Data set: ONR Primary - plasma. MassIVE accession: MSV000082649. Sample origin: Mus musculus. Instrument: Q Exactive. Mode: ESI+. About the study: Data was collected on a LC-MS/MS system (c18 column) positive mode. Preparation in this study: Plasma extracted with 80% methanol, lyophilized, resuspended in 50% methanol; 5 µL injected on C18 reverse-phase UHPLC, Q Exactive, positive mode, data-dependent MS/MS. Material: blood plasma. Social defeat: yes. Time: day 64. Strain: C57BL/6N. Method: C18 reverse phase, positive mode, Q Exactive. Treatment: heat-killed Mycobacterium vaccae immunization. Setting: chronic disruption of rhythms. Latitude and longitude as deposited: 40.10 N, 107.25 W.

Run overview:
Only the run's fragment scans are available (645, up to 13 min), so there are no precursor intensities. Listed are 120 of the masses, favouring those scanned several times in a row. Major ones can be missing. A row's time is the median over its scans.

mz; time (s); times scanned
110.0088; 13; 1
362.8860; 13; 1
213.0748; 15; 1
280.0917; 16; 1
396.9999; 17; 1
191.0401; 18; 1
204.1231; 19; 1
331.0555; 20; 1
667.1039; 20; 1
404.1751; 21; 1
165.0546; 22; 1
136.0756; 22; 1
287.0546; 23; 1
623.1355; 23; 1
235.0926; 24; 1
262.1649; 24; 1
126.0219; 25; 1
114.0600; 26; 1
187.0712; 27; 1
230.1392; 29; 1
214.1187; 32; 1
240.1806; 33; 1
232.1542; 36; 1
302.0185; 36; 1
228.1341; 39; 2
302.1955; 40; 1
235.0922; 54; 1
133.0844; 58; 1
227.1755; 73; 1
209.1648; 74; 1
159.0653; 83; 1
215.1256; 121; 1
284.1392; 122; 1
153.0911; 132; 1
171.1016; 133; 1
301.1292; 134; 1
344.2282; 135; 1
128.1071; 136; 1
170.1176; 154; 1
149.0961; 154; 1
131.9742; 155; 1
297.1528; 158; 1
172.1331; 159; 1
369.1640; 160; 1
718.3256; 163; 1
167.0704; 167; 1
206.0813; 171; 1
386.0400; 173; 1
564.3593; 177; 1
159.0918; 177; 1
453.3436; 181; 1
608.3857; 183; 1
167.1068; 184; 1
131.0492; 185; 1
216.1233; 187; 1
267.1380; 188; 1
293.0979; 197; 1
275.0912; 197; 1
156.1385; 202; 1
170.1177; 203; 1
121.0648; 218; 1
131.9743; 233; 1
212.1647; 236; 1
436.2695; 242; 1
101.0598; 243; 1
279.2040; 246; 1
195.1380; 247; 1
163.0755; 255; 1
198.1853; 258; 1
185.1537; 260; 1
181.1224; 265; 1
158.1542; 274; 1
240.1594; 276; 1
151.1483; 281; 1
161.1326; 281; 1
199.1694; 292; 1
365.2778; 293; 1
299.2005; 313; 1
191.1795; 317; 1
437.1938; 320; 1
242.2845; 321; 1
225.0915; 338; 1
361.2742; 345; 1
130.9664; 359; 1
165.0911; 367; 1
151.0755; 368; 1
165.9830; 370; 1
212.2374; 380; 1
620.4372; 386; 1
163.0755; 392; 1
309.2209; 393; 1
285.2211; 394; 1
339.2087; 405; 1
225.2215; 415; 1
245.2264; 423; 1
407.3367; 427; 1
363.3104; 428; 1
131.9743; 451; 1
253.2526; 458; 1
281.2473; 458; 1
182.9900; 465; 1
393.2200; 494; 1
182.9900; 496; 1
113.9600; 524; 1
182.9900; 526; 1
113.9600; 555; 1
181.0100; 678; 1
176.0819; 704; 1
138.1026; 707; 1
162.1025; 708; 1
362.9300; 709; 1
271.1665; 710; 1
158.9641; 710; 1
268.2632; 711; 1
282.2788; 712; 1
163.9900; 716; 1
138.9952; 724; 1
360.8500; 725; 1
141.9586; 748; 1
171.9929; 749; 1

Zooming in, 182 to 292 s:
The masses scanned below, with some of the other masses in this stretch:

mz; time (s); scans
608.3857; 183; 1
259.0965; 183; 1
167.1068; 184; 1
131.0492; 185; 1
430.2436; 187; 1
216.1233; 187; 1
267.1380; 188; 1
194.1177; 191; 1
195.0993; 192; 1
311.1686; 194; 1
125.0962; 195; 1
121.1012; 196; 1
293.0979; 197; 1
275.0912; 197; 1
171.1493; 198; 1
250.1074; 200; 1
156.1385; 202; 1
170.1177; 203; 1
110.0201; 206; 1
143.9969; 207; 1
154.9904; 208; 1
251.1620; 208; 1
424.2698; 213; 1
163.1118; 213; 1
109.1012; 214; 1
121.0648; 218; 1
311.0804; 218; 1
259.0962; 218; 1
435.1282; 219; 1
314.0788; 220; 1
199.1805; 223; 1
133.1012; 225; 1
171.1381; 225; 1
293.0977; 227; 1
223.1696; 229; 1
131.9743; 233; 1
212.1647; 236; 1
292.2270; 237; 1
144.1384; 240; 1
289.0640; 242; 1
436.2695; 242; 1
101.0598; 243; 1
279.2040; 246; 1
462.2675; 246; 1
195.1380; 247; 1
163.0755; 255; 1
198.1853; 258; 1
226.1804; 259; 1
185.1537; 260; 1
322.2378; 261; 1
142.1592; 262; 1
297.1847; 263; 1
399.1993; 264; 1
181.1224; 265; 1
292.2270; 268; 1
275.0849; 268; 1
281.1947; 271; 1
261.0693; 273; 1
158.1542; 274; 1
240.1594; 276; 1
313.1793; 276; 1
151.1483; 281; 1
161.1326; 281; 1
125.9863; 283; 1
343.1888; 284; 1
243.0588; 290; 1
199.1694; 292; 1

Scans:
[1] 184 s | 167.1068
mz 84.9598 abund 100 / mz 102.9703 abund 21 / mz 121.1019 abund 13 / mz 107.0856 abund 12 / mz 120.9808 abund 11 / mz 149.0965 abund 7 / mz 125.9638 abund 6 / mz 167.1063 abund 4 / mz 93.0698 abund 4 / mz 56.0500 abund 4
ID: Ion formula C10H15O2+; adduct and structure open. Some main peaks are unassigned, so the spectrum may be mixed.

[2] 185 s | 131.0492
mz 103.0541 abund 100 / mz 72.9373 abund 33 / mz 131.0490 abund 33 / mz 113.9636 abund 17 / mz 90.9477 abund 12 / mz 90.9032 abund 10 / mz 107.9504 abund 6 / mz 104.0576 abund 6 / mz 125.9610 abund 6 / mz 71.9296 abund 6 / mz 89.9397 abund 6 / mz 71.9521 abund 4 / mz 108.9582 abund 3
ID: Ion formula C9H7O+; adduct and structure open. Confidence 1.00.
Candidates for C9H8O2 [M+H-H2O]+, with the chance of each: Cinnamic acid, O=C(O)C=Cc1ccccc1 0.14; not listed 0.86
Peaks: m/z 131.0490 precursor; m/z 103.0541 C8H7+ (CO lost)

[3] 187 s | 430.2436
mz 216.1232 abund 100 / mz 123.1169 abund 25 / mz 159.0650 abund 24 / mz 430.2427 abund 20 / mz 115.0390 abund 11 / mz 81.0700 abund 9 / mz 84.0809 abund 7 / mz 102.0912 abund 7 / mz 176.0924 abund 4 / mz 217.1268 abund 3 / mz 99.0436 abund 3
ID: Likely COC(=O)CCC(=O)OCCN1C(C)(C)CC(OC(=O)CCC(=O)OC)CC1(C)C (C21H35NO8, [M+H]+). Confidence 0.78.
Candidates for C21H35NO8 [M+H]+, with the chance of each: COC(=O)CCC(=O)OCCN1C(C)(C)CC(OC(=O)CCC(=O)OC)CC1(C)C 0.78; not listed 0.22
Peaks: m/z 430.2427 precursor; m/z 216.1232 C10H18NO4+; m/z 176.0924 C7H14NO4+; m/z 159.0650 C7H11O4+; m/z 123.1169 C9H15+; m/z 115.0390 C5H7O3+; m/z 102.0912 C5H12NO+; m/z 84.0809 C5H10N+ tetrahydropyridinium (piperidine type); m/z 81.0700 C6H9+

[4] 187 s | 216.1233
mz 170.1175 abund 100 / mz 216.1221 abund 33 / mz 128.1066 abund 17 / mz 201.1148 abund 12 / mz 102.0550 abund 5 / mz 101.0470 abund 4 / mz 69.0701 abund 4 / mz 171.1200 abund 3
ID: Ion formula C10H18NO4+; adduct and structure open. Confidence 0.99.
Peaks: m/z 216.1221 precursor; m/z 170.1175 C9H16NO2+ (CH2O2 lost); m/z 128.1066 C7H14NO+ (C3H4O3 lost); m/z 102.0550 C4H8NO2+

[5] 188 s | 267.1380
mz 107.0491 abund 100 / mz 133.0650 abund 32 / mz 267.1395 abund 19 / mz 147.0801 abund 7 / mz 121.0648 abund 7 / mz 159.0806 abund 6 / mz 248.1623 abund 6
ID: Ion formula C18H19O2+; adduct and structure open. Confidence 1.00.
Peaks: m/z 267.1395 precursor; m/z 159.0806 C11H11O+; m/z 147.0801 C10H11O+; m/z 133.0650 C9H9O+; m/z 121.0648 C8H9O+; m/z 107.0491 C7H7O+

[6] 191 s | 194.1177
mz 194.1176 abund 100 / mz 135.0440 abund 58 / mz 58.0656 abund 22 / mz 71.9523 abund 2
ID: [M]+ of C11H16NO2; best candidate, uncertain: (4-carboxyphenyl)methyl-trimethylazanium, C[N+](C)(C)Cc1ccc(C(=O)O)cc1. Confidence 0.58.
Candidates for C11H16NO2 [M]+, with the chance of each: (4-carboxyphenyl)methyl-trimethylazanium, C[N+](C)(C)Cc1ccc(C(=O)O)cc1 0.58; (3-carboxyphenyl)methyl-trimethylazanium, C[N+](C)(C)Cc1cccc(C(=O)O)c1 0.06; not listed 0.36
Peaks: m/z 194.1176 precursor; m/z 135.0440 C8H7O2+ (C3H9N lost); m/z 58.0656 C3H8N+

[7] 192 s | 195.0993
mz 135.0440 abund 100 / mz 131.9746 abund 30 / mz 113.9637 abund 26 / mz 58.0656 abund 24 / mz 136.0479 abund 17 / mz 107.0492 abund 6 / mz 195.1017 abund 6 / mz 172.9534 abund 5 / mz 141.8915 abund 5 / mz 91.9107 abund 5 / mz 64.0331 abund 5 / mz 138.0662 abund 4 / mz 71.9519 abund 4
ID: By mass alone: 58.0656 C3H8N+.

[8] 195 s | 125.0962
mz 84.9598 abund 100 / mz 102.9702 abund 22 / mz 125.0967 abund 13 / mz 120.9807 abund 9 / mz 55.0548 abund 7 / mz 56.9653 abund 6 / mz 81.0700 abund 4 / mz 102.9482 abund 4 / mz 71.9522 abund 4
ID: Tentative composition C8H13O+. The call may need more than this one scan. Some main peaks are unassigned, so the spectrum may be mixed.

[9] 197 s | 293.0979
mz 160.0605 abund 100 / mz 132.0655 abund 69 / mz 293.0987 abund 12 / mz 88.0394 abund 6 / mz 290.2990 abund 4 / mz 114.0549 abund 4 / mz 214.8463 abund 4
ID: [M+H]+ of C10H16N2O8; probably EDTA, O=C(O)CN(CCN(CC(=O)O)CC(=O)O)CC(=O)O or a near isomer. Confidence 0.85.
Candidates for C10H16N2O8 [M+H]+, with the chance of each: EDTA, O=C(O)CN(CCN(CC(=O)O)CC(=O)O)CC(=O)O 0.47; not listed 0.53
Peaks: m/z 293.0987 precursor; m/z 160.0605 C6H10NO4+; m/z 132.0655 C5H10NO3+; m/z 114.0549 C5H8NO2+; m/z 88.0394 C3H6NO2+

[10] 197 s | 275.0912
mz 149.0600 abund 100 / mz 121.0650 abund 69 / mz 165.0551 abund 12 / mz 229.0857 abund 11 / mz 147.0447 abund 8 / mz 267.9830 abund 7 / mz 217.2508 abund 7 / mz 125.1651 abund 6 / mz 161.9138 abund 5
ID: C15H15O5+; most likely C15H14O5 as [M+H]+. No structure assigned. Confidence 0.95.
Candidates for C15H14O5 [M+H]+, with the chance of each: 6'-Hydroxy-O-desmethylangolensin, CC(C(=O)c1c(O)cc(O)cc1O)c1ccc(O)cc1 0.27; 3'-Hydroxy-O-desmethylangolensin, CC(C(=O)c1ccc(O)c(O)c1O)c1ccc(O)cc1 0.17; 5'-Hydroxy-O-desmethylangolensin, CC(C(=O)c1cc(O)c(O)cc1O)c1ccc(O)cc1 0.14; 2,5-dihydroxy-4-[1-(4-hydroxyphenyl)ethyl]benzoic acid, CC(c1ccc(O)cc1)c1cc(O)c(C(=O)O)cc1O 0.04; not listed 0.38
Peaks: m/z 229.0857 C14H13O3+ (CH2O2 lost); m/z 165.0551 C9H9O3+; m/z 149.0600 C9H9O2+; m/z 147.0447 C9H7O2+; m/z 121.0650 C8H9O+

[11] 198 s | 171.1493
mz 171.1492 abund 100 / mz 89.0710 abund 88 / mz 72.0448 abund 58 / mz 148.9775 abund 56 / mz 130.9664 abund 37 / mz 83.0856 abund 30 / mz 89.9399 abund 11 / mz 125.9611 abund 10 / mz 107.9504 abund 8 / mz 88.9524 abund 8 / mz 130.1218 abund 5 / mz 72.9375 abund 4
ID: [M+H]+ of C9H18N2O; best candidate, uncertain: 3-Cyclohexyl-1,1-dimethylurea, CN(C)C(=O)NC1CCCCC1. Confidence 0.59.
Candidates for C9H18N2O [M+H]+, with the chance of each: 3-Cyclohexyl-1,1-dimethylurea, CN(C)C(=O)NC1CCCCC1 0.59; not listed 0.41
Peaks: m/z 171.1492 precursor; m/z 130.1218 C7H16NO+ (C2H3N lost); m/z 89.0710 C3H9N2O+ (C6H10 lost); m/z 83.0856 C6H11+ (C3H8N2O lost); m/z 72.0448 C3H6NO+ (C6H13N lost)

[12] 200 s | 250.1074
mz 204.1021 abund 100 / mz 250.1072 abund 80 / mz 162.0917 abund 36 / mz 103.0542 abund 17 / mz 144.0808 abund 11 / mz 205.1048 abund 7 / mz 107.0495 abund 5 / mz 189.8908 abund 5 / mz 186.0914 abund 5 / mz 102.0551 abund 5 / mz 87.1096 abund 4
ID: Ion formula C13H16NO4+; adduct and structure open. Confidence 1.00.
Peaks: m/z 250.1072 precursor; m/z 204.1021 C12H14NO2+ (CH2O2 lost); m/z 186.0914 C12H12NO+ (CH2O2 + H2O lost); m/z 162.0917 C10H12NO+ (C3H4O3 lost); m/z 144.0808 C10H10N+; m/z 107.0495 C7H7O+; m/z 103.0542 C8H7+; m/z 102.0551 C4H8NO2+

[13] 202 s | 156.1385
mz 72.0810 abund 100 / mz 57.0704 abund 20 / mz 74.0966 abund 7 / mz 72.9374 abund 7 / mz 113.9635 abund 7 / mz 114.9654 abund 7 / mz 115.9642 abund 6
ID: C9H18NO+; most likely C9H17NO as [M+H]+. No structure assigned. Confidence 0.71.
Peaks: m/z 74.0966 C4H12N+ (C5H6O lost); m/z 72.0810 C4H10N+ (C5H8O lost); m/z 57.0704 C4H9+ (C5H9NO lost)

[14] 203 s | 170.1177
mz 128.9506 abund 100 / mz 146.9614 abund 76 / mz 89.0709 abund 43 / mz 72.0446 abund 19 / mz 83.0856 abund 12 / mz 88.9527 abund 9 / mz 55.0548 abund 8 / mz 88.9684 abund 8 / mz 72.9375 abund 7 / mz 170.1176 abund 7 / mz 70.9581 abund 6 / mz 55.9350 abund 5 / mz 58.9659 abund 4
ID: Ion formula C9H16NO2+; adduct and structure open. Some main peaks are unassigned, so the spectrum may be mixed.

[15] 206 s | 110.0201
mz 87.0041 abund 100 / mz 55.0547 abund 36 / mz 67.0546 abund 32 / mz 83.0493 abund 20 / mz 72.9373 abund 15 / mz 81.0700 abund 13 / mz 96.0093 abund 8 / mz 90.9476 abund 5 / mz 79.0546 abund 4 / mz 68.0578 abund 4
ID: Likely inorganic or metal-containing ion. A better scan would help confirm this. Confidence 0.90.

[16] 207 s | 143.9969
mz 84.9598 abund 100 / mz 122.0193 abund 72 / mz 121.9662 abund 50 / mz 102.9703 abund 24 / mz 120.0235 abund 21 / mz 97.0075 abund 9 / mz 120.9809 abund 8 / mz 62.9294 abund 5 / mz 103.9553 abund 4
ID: Likely inorganic or metal-containing ion. A better scan would help confirm this. Confidence 0.78.

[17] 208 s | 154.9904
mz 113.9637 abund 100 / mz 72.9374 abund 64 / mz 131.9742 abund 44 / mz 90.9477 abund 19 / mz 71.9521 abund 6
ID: Likely inorganic or metal-containing ion. Confidence 0.80.

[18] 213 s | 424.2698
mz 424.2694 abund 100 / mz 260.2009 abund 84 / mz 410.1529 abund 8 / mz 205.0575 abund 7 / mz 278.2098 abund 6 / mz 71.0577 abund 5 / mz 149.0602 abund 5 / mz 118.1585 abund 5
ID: Tentative composition C23H38NO6+. Confidence 0.69.
Peaks: m/z 424.2694 precursor; m/z 260.2009 C17H26NO+; m/z 149.0602 C9H9O2+

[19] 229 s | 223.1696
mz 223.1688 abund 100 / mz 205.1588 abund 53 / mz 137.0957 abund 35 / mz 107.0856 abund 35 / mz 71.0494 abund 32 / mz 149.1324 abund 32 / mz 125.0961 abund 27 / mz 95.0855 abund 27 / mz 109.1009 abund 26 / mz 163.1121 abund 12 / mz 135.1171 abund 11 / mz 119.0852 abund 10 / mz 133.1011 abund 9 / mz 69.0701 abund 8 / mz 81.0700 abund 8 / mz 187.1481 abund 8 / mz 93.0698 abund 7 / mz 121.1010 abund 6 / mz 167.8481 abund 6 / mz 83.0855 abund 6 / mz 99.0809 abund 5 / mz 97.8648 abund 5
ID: Ion formula C14H23O2+; adduct and structure open. Confidence 1.00.
Peaks: m/z 223.1688 precursor; m/z 205.1588 C14H21O+ (H2O lost); m/z 187.1481 C14H19+ (2 H2O lost); m/z 163.1121 C11H15O+ (C3H8O lost); m/z 149.1324 C11H17+ (C3H6O2 lost); m/z 137.0957 C9H13O+ (C5H10O lost); m/z 135.1171 C10H15+ (C4H8O2 lost); m/z 133.1011 C10H13+ (C4H10O2 lost); m/z 125.0961 C8H13O+ (C6H10O lost); m/z 121.1010 C9H13+; m/z 119.0852 C9H11+; m/z 109.1009 C8H13+; m/z 107.0856 C8H11+; m/z 99.0809 C6H11O+; m/z 95.0855 C7H11+; m/z 93.0698 C7H9+; m/z 83.0855 C6H11+; m/z 81.0700 C6H9+; m/z 71.0494 C4H7O+; m/z 69.0701 C5H9+

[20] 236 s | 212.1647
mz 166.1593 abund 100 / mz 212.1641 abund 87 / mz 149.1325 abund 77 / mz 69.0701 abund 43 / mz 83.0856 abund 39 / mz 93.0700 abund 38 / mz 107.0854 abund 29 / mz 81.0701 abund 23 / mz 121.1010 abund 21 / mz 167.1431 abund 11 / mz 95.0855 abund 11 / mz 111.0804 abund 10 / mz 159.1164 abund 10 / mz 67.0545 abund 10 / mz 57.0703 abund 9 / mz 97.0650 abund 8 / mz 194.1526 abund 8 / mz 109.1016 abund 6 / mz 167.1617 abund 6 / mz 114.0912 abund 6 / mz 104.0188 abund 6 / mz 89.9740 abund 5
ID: Ion formula C12H22NO2+; adduct and structure open. Confidence 1.00.
Peaks: m/z 212.1641 precursor; m/z 167.1431 C11H19O+ (CH3NO lost); m/z 166.1593 C11H20N+ (CH2O2 lost); m/z 159.1164 C12H15+ (2 H2O + NH3 lost); m/z 149.1325 C11H17+ (CH5NO2 lost); m/z 121.1010 C9H13+ (C3H9NO2 lost); m/z 114.0912 C6H12NO+ (C6H10O lost); m/z 111.0804 C7H11O+; m/z 109.1016 C8H13+; m/z 107.0854 C8H11+; m/z 97.0650 C6H9O+; m/z 95.0855 C7H11+; m/z 93.0700 C7H9+; m/z 83.0856 C6H11+; m/z 81.0701 C6H9+; m/z 69.0701 C5H9+; m/z 67.0545 C5H7+; m/z 57.0703 C4H9+

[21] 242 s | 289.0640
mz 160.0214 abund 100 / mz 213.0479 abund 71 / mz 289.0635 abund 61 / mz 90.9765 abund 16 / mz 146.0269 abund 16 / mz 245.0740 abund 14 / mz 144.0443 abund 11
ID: Tentative composition C14H13N2O3S+. Confidence 0.52.
Peaks: m/z 289.0635 precursor; m/z 245.0740 C13H13N2OS+ (CO2 lost); m/z 213.0479 C12H9N2S+ (C2H4O3 lost); m/z 160.0214 C9H6NS+; m/z 146.0269 C5H8NO2S+; m/z 144.0443 C9H6NO+

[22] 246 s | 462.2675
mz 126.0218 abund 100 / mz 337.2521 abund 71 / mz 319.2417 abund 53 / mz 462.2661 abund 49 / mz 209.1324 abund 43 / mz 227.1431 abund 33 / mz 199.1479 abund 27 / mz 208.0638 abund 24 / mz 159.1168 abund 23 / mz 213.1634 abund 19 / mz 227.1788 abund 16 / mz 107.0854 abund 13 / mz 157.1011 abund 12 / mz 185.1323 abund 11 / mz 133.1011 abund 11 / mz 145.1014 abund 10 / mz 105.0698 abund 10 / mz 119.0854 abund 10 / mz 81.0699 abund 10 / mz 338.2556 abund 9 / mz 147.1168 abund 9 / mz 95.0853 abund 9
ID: Tentative composition C26H40NO4S+. Confidence 0.64.
Peaks: m/z 462.2661 precursor; m/z 337.2521 C24H33O+; m/z 319.2417 C24H31+; m/z 227.1788 C17H23+; m/z 227.1431 C16H19O+; m/z 213.1634 C16H21+; m/z 209.1324 C16H17+; m/z 208.0638 C7H14NO4S+; m/z 199.1479 C15H19+; m/z 185.1323 C14H17+; m/z 159.1168 C12H15+; m/z 157.1011 C12H13+; m/z 147.1168 C11H15+; m/z 145.1014 C11H13+; m/z 133.1011 C10H13+; m/z 126.0218 C2H8NO3S+; m/z 119.0854 C9H11+; m/z 107.0854 C8H11+; m/z 105.0698 C8H9+; m/z 95.0853 C7H11+; m/z 81.0699 C6H9+

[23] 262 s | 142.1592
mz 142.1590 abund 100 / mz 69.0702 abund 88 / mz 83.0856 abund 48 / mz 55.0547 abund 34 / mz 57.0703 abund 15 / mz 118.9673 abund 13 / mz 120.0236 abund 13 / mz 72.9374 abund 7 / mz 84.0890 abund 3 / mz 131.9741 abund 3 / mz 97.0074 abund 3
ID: Ion formula C9H20N+; adduct and structure open. Confidence 1.00.
Peaks: m/z 142.1590 precursor; m/z 83.0856 C6H11+ (C3H9N lost); m/z 69.0702 C5H9+ (C4H11N lost); m/z 57.0703 C4H9+ (C5H11N lost); m/z 55.0547 C4H7+ (C5H13N lost)

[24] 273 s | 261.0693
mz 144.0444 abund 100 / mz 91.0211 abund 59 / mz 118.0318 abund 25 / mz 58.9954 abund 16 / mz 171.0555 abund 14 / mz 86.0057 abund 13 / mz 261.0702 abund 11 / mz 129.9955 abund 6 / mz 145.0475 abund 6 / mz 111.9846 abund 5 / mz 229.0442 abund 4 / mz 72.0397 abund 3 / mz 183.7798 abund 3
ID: Ion formula C13H13N2O2S+; adduct and structure open. Confidence 0.90.
Peaks: m/z 261.0702 precursor; m/z 171.0555 C10H7N2O+ (C3H6OS lost); m/z 144.0444 C9H6NO+; m/z 129.9955 C4H4NO2S+; m/z 118.0318 C4H8NOS+; m/z 111.9846 C4H2NOS+; m/z 91.0211 C3H7OS+; m/z 86.0057 C3H4NS+; m/z 58.9954 C2H3S+

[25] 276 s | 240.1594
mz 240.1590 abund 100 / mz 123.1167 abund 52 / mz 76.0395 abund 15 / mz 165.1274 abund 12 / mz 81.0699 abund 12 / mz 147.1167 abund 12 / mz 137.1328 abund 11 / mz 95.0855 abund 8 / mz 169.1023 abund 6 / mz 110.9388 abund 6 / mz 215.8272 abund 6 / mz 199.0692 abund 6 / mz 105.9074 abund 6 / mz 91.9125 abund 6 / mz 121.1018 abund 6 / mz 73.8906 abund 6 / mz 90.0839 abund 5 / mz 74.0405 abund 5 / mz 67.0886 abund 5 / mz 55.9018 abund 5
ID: Ion formula C13H22NO3+; adduct and structure open. Confidence 1.00.
Peaks: m/z 240.1590 precursor; m/z 165.1274 C11H17O+ (C2H5NO2 lost); m/z 147.1167 C11H15+ (C2H7NO3 lost); m/z 137.1328 C10H17+; m/z 123.1167 C9H15+; m/z 121.1018 C9H13+; m/z 95.0855 C7H11+; m/z 81.0699 C6H9+; m/z 76.0395 C2H6NO2+

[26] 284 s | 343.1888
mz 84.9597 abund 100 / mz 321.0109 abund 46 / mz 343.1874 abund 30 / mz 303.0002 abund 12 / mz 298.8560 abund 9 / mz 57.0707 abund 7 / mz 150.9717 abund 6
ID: Ion formula C14H32O7P+; adduct and structure open. A better scan would help confirm this. Some main peaks are unassigned, so the spectrum may be mixed.

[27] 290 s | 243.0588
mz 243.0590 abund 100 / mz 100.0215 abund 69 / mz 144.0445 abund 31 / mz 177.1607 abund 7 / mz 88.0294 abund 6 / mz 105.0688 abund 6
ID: C13H11N2OS+; most likely C13H10N2OS as [M+H]+. No structure assigned. Confidence 0.91.
Candidates for C13H10N2OS [M+H]+, with the chance of each: 2-(1-benzofuran-3-yl)-6-methyl-1H-pyrimidine-4-thione, Cc1cc(=S)nc(-c2coc3ccccc23)[nH]1 0.12; 2-(1-benzofuran-2-yl)-6-methyl-1H-pyrimidine-4-thione, Cc1cc(=S)nc(-c2cc3ccccc3o2)[nH]1 0.04; not listed 0.84
Peaks: m/z 243.0590 precursor; m/z 144.0445 C9H6NO+ (C4H5NS lost); m/z 100.0215 C4H6NS+

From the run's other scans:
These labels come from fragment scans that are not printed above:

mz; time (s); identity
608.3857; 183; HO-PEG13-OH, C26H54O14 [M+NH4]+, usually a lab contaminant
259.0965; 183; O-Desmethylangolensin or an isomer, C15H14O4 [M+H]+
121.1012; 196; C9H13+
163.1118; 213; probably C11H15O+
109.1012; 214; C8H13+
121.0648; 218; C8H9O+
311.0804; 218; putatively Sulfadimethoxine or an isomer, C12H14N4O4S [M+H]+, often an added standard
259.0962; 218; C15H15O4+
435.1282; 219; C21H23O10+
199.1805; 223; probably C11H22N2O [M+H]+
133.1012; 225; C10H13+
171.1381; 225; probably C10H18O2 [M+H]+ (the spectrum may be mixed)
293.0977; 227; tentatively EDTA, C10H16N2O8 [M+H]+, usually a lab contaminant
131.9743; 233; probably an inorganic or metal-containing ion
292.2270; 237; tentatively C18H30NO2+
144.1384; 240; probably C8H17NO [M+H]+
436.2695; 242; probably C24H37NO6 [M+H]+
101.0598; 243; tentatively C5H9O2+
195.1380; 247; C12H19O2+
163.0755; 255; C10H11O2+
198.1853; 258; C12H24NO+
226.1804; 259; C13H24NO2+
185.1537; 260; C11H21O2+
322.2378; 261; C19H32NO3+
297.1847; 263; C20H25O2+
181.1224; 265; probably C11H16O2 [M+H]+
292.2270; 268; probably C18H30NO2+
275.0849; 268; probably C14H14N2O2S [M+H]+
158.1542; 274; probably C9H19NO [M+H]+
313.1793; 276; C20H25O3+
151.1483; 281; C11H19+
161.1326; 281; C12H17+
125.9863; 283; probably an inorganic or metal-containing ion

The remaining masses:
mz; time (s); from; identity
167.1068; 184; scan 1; probably C10H15O2+ (the spectrum may be mixed)
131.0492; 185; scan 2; C9H7O+
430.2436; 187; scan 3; likely COC(=O)CCC(=O)OCCN1C(C)(C)CC(OC(=O)CCC(=O)OC)CC1(C)C, C21H35NO8 [M+H]+, usually a lab contaminant
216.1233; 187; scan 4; C10H18NO4+
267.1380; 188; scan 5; C18H19O2+
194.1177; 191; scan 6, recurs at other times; tentatively (4-carboxyphenyl)methyl-trimethylazanium, C11H16NO2 [M]+, usually a lab contaminant (perhaps background, or a peak's tail)
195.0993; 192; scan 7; unknown
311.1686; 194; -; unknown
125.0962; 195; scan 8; tentatively C8H13O+ (the spectrum may be mixed)
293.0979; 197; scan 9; likely EDTA or an isomer, C10H16N2O8 [M+H]+, usually a lab contaminant
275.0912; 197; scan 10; probably C15H14O5 [M+H]+
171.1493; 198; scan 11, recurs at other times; tentatively 3-Cyclohexyl-1,1-dimethylurea, C9H18N2O [M+H]+ (perhaps background, or a peak's tail)
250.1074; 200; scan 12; C13H16NO4+
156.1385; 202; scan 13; probably C9H17NO [M+H]+
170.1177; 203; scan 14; probably C9H16NO2+ (the spectrum may be mixed)
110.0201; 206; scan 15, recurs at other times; probably an inorganic or metal-containing ion (perhaps background, or a peak's tail)
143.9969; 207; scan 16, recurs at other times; probably an inorganic or metal-containing ion (perhaps background, or a peak's tail)
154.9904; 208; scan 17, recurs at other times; probably an inorganic or metal-containing ion (perhaps background, or a peak's tail)
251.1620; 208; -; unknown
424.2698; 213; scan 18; tentatively C23H38NO6+
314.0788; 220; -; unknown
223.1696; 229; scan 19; C14H23O2+
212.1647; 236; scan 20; C12H22NO2+
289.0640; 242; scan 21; tentatively C14H13N2O3S+
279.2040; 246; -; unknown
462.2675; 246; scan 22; tentatively C26H40NO4S+
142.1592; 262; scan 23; C9H20N+
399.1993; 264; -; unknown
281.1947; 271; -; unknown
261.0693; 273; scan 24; C13H13N2O2S+
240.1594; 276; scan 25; C13H22NO3+
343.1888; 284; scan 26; probably C14H32O7P+ (the spectrum may be mixed)
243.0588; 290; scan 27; probably C13H10N2OS [M+H]+
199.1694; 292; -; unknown